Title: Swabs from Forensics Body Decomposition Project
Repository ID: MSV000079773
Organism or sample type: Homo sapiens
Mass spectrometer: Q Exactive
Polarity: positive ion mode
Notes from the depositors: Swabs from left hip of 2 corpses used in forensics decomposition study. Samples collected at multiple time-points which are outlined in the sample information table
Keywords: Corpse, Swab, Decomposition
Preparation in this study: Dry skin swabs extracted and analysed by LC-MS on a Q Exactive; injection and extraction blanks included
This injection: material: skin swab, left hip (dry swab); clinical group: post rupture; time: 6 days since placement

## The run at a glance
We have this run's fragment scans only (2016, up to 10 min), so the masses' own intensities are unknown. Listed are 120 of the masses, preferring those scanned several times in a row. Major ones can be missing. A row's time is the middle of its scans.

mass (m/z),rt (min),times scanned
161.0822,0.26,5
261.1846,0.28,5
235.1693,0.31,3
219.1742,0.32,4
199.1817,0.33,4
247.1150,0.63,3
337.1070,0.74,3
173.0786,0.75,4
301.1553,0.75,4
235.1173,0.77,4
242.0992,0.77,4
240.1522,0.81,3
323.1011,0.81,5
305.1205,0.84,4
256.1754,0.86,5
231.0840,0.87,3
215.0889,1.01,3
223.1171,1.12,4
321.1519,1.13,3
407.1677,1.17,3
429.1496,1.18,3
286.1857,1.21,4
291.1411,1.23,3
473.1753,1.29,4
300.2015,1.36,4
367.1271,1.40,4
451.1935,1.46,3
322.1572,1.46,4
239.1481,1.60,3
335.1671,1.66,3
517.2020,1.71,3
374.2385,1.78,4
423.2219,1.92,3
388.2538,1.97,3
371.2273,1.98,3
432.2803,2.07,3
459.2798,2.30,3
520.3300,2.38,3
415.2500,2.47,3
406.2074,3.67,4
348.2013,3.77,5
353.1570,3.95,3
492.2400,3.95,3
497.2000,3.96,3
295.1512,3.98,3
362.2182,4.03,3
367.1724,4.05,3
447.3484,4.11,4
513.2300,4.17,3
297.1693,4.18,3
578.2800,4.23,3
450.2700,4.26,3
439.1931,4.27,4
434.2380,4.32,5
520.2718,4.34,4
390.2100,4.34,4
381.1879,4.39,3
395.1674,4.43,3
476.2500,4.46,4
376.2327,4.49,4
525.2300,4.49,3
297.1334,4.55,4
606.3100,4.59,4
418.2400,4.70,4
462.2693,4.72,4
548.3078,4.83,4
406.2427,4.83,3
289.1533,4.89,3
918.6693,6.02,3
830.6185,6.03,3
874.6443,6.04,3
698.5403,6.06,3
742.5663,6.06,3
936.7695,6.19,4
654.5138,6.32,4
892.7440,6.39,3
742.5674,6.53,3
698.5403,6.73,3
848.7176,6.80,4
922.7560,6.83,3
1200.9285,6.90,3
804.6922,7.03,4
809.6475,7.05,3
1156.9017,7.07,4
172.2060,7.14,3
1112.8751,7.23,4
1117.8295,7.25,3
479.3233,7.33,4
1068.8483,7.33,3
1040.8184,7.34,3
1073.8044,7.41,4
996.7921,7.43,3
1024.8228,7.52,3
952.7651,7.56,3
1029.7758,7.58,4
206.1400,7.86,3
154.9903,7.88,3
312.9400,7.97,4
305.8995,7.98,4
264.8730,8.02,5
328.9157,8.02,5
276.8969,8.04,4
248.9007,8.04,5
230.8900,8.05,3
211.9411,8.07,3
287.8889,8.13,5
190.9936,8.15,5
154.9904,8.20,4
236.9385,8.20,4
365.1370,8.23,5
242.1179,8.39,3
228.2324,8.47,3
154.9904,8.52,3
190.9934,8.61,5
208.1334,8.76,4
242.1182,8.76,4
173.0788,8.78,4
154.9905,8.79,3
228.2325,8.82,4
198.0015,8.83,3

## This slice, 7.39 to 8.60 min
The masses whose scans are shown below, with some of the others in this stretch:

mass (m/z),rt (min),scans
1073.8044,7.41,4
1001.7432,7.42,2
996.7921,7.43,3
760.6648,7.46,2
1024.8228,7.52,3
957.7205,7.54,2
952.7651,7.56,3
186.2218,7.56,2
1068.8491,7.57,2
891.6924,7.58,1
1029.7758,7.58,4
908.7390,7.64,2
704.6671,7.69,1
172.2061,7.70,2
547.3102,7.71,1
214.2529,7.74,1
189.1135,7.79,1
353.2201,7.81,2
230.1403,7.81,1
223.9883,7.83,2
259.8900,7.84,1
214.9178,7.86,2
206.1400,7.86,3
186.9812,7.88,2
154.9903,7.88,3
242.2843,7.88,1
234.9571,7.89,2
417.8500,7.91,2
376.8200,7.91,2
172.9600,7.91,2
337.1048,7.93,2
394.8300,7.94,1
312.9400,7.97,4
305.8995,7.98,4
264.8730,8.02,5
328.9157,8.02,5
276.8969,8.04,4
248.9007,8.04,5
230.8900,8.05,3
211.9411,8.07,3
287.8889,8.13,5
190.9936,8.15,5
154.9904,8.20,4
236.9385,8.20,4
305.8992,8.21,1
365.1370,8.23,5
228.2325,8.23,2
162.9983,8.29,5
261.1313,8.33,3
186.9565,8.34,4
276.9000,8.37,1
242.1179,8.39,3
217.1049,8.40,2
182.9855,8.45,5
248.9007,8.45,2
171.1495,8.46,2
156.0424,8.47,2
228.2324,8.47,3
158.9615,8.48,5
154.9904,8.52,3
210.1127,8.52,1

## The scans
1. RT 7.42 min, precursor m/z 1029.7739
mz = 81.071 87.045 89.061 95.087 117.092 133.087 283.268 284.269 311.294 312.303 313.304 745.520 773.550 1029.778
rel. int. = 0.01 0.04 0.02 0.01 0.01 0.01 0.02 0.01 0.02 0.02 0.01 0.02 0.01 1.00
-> [M+Na]+ of C56H110O14; a weak lead is CCCCCCCCCCCCCCCCCC(=O)OCCOCCOCCOCCOCCOCCOCCOCCOCCOCCOCCOC(=O)CCCCCCCCCCCCCCC or something close to it. A better scan would help confirm this. Confidence 0.59.
Peak formulas, by exact mass:
  81.071 = C6H9+
  87.045 = C4H7O2+
  95.087 = C7H11+
  117.092 = C6H13O2+
  311.294 = C20H39O2+
  1029.778 = C56H110NaO14+ (precursor)

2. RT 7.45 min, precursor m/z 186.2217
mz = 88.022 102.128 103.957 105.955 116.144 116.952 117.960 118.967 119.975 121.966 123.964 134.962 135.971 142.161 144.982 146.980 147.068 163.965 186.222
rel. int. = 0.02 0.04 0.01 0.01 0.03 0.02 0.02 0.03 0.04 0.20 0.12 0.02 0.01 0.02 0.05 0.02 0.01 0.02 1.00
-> Ion formula probably C12H28N+. May be an in-source fragment.

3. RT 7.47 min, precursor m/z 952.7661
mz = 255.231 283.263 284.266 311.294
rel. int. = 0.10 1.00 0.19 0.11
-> C52H106NO13+; most likely C52H102O13 as [M+NH4]+. No structure assigned. Confidence 0.80. Class: Glycerolipids.
Peak formulas, by exact mass:
  255.231 = C16H31O2+
  283.263 = C18H35O2+
  311.294 = C20H39O2+
Ranked candidates for C52H102O13 [M+NH4]+:
  CCCCCCCCCCCCCCCC(=O)OCCOCCOCCOCCOCCOCCOCCOCCOCCOCCOC(=O)CCCCCCCCCCCCCCC, p=45%
  CCCCCCCCCCCCCCCCCC(=O)OCCOCCOCCOCCOCCOCCOCCOCCOCCOCCOC(=O)CCCCCCCCCCCCC (in silico), p=6%
  not listed, p=49%

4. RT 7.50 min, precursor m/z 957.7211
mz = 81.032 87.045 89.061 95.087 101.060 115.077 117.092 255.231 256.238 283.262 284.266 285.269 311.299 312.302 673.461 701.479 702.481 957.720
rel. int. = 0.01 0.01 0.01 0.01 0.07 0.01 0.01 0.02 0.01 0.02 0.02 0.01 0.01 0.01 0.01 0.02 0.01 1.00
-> Comes out with scan 3, and together they fit one molecule, C52H102O13, as [M+NH4]+ there and [M+Na]+ here. The ion is then C52H102NaO13+.
Peak formulas, by exact mass:
  81.032 = C3H6NaO+
  87.045 = C4H7O2+
  95.087 = C7H11+
  101.060 = C5H9O2+
  115.077 = C6H11O2+
  117.092 = C6H13O2+
  255.231 = C16H31O2+
  283.262 = C18H35O2+
  701.479 = C36H70NaO11+
  957.720 = C52H102NaO13+ (precursor)

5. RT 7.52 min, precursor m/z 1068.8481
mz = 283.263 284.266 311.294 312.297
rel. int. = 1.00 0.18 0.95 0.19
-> Likely CCCCCCCCCCCCCCCCCC(=O)OCCOCCOCCOCCOCCOCCOCCOCCOCCOCCOCCOCCOC(=O)CCCCCCCCCCCCCCC or a close isomer (C58H114O15, [M+NH4]+). Confidence 0.74.
Peak formulas, by exact mass:
  283.263 = C18H35O2+
  311.294 = C20H39O2+

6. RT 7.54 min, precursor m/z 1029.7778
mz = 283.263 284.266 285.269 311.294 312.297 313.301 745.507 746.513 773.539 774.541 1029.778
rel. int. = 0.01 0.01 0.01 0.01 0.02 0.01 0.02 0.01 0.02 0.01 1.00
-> [M+Na]+ of C56H110O14; a weak lead is CCCCCCCCCCCCCCCCCC(=O)OCCOCCOCCOCCOCCOCCOCCOCCOCCOCCOCCOC(=O)CCCCCCCCCCCCCCC or something close to it. Confidence 0.67.
Peak formulas, by exact mass:
  283.263 = C18H35O2+
  311.294 = C20H39O2+
  745.507 = C38H74NaO12+
  773.539 = C40H78NaO12+
  1029.778 = C56H110NaO14+ (precursor)

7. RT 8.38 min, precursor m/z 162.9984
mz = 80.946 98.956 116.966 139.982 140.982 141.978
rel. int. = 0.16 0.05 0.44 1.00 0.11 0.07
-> Likely inorganic or metal-containing ion. Confidence 0.80.

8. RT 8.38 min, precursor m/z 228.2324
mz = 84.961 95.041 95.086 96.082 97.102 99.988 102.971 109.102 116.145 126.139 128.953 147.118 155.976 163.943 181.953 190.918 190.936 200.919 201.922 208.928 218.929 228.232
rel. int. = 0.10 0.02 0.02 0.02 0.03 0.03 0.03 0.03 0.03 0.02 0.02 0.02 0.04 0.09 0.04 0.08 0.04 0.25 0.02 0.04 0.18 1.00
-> Likely inorganic or metal-containing ion. A better scan would help confirm this. Confidence 0.71.

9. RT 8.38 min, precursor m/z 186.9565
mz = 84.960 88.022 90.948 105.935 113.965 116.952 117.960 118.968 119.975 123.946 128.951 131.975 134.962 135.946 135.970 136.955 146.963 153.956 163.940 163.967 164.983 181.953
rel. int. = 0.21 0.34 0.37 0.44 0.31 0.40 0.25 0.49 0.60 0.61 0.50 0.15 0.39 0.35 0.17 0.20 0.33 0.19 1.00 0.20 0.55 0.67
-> Likely inorganic or metal-containing ion. Confidence 0.80.

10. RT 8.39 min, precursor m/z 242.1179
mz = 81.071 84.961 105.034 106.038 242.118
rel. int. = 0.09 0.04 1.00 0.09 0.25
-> Ion formula probably C15H16NO2+. A better scan would help confirm this. Confidence 0.83.
Peak formulas, by exact mass:
  81.071 = C6H9+
  105.034 = C7H5O+
  242.118 = C15H16NO2+ (precursor)

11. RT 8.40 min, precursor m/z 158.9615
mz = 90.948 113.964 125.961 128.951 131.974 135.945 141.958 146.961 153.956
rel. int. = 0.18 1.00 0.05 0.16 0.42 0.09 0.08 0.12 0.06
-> Likely salt cluster ion. Confidence 0.80.

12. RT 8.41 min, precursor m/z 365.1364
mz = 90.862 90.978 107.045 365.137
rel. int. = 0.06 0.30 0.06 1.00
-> Ion formula probably C20H22NaO5+. Confidence 0.64.
Peak formulas, by exact mass:
  90.978 = C3NaO2+
  365.137 = C20H22NaO5+ (precursor)

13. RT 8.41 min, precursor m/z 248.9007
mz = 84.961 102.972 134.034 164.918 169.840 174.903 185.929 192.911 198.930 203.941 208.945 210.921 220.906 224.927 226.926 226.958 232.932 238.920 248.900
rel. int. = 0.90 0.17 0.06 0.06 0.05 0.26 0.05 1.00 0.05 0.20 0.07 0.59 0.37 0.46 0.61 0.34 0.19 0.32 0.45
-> Likely inorganic or metal-containing ion. Confidence 0.80.

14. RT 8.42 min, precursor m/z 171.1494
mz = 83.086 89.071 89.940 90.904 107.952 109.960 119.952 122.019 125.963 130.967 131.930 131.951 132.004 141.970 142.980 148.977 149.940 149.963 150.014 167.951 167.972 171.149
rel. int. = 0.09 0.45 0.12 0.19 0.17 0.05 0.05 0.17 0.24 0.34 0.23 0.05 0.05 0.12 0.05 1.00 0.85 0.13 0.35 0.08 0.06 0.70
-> Ion formula probably C9H19N2O+. This spectrum alone may not be enough to confirm it. Much of the strong signal is not assigned to this ion.

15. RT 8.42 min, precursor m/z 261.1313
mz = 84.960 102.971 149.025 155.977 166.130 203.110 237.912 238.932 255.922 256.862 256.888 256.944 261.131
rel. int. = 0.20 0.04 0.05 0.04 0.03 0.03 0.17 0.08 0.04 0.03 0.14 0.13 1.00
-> Likely inorganic or metal-containing ion. Confidence 0.80.

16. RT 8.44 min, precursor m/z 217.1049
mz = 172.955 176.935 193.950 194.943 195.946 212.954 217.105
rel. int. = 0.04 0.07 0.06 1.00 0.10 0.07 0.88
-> Likely inorganic or metal-containing ion. Confidence 0.80.

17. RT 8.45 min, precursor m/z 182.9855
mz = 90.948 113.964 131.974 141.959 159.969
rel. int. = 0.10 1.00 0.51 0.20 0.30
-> Likely inorganic or metal-containing ion. Confidence 0.80.

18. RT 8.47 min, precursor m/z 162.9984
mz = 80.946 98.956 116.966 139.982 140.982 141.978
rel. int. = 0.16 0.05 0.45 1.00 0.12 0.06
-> Likely inorganic or metal-containing ion. Confidence 0.80.

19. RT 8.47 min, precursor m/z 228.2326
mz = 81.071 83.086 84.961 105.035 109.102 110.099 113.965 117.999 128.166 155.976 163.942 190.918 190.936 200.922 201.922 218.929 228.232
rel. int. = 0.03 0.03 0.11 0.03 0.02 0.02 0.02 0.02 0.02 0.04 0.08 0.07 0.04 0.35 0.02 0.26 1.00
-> Likely inorganic or metal-containing ion. A better scan would help confirm this. Confidence 0.68.

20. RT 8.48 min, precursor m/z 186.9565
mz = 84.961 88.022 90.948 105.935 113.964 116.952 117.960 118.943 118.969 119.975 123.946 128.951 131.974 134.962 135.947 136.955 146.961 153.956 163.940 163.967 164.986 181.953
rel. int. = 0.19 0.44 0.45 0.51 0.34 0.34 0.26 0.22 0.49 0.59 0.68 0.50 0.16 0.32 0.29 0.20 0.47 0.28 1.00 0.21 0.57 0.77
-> Likely inorganic or metal-containing ion. Confidence 0.80.

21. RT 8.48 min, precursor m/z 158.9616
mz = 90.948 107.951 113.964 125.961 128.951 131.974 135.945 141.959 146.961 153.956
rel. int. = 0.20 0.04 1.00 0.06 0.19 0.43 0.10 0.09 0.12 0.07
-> Likely salt cluster ion. Confidence 0.80.

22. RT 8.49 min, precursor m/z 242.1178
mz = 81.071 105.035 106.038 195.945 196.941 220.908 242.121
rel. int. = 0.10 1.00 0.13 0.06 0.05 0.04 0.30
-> Ion formula probably C15H16NO2+. A better scan would help confirm this. Confidence 0.82.
Peak formulas, by exact mass:
  81.071 = C6H9+
  105.035 = C7H5O+

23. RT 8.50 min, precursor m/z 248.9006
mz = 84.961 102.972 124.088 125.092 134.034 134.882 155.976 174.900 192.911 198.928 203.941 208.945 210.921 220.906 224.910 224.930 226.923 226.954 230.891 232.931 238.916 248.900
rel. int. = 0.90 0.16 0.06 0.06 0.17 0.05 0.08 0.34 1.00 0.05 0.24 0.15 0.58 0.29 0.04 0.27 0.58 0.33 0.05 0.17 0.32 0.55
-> Likely inorganic or metal-containing ion. Confidence 0.80.

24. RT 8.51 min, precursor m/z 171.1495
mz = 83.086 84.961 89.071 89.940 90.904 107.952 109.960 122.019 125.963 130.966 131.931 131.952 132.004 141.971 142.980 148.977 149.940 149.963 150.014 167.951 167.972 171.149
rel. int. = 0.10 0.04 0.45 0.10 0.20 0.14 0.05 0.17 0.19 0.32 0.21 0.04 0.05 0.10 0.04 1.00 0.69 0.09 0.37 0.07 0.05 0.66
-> Ion formula probably C9H19N2O+. This spectrum alone may not be enough to confirm it. Much of the strong signal is not assigned to this ion.

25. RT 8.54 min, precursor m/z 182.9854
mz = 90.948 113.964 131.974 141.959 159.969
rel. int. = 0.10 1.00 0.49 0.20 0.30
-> Likely inorganic or metal-containing ion. Confidence 0.80.

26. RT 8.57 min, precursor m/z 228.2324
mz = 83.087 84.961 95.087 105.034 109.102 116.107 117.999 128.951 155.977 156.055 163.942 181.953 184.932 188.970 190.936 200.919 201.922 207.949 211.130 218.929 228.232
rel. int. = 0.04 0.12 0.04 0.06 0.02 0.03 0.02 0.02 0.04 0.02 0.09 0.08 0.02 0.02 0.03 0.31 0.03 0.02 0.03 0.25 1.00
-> Likely inorganic or metal-containing ion. A better scan would help confirm this. Confidence 0.77.

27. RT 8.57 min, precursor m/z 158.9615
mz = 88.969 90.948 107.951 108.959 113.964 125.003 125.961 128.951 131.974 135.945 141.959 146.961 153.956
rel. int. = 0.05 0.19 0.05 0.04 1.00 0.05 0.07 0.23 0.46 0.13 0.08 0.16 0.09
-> Likely salt cluster ion. Confidence 0.80.

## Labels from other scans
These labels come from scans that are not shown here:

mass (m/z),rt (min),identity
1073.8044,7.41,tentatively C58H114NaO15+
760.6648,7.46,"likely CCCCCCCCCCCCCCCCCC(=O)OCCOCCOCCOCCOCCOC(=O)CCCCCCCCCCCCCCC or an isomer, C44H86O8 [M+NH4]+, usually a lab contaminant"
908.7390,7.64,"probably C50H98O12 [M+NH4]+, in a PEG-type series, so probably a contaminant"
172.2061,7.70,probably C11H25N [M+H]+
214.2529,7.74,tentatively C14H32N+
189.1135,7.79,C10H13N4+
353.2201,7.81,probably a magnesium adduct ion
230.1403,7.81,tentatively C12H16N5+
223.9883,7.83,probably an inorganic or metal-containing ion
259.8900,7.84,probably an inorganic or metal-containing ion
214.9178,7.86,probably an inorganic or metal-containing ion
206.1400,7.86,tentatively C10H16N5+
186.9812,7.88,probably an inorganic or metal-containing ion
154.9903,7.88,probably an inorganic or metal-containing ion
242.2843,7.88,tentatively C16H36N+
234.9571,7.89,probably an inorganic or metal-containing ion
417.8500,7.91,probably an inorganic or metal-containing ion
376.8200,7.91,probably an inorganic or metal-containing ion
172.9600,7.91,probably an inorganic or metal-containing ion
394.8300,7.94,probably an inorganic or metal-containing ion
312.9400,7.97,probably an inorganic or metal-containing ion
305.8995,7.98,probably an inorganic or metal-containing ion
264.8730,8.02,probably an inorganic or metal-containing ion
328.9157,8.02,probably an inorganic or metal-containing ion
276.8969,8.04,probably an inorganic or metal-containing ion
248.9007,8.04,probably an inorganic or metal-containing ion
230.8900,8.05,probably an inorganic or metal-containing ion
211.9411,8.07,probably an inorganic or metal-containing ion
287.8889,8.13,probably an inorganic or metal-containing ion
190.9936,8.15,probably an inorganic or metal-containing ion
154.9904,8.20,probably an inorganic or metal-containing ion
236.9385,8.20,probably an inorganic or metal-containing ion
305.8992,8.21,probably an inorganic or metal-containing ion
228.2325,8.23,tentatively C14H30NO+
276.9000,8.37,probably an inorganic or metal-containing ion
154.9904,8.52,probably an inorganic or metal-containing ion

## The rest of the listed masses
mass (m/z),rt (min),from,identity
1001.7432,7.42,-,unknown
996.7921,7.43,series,"probably a PEG-type polymer or detergent, one of a series with steps of C2H4O"
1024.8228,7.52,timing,"probably [M+NH4]+ of the molecule that gives 1029.7758 (C56H110O14), usually a lab contaminant"
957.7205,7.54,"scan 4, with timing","probably [M+Na]+ of the molecule that gives 952.7651 (C52H102O13), in a PEG-type series, so probably a contaminant"
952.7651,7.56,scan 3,"probably C52H102O13 [M+NH4]+, in a PEG-type series, so probably a contaminant"
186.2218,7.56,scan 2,tentatively C12H28N+
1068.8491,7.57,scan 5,"likely CCCCCCCCCCCCCCCCCC(=O)OCCOCCOCCOCCOCCOCCOCCOCCOCCOCCOCCOCCOC(=O)CCCCCCCCCCCCCCC or an isomer, C58H114O15 [M+NH4]+, usually a lab contaminant"
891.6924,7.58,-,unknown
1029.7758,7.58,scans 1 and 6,"tentatively CCCCCCCCCCCCCCCCCC(=O)OCCOCCOCCOCCOCCOCCOCCOCCOCCOCCOCCOC(=O)CCCCCCCCCCCCCCC or an isomer, C56H110O14 [M+Na]+, usually a lab contaminant"
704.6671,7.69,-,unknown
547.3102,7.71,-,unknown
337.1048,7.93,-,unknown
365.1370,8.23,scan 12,tentatively C20H22NaO5+
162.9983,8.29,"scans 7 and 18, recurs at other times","probably an inorganic or metal-containing ion (perhaps background, or a peak's tail)"
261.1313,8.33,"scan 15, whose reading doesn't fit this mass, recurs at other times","unknown (perhaps background, or a peak's tail)"
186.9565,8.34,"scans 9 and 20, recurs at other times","probably an inorganic or metal-containing ion (perhaps background, or a peak's tail)"
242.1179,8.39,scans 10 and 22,tentatively C15H16NO2+
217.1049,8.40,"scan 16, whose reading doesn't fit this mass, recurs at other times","unknown (perhaps background, or a peak's tail)"
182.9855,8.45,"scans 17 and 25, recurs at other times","probably an inorganic or metal-containing ion (perhaps background, or a peak's tail)"
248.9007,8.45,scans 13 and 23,probably an inorganic or metal-containing ion
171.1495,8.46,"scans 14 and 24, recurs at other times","tentatively C9H19N2O+ (the spectrum may be mixed) (perhaps background, or a peak's tail)"
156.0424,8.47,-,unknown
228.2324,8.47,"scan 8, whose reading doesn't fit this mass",unknown
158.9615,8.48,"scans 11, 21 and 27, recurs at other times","probably a salt cluster ion (perhaps background, or a peak's tail)"
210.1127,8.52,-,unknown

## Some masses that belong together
- At 7.56 min, 2 masses probably come from one molecule, C52H102O13, in a PEG-type series, so probably a contaminant: 952.7651 [M+NH4]+ and 957.7205 [M+Na]+.
- At 7.58 min, 2 masses probably come from one molecule, tentatively CCCCCCCCCCCCCCCCCC(=O)OCCOCCOCCOCCOCCOCCOCCOCCOCCOCCOCCOC(=O)CCCCCCCCCCCCCCC or an isomer (C56H110O14), usually a lab contaminant: 1029.7758 [M+Na]+ and 1024.8228 [M+NH4]+.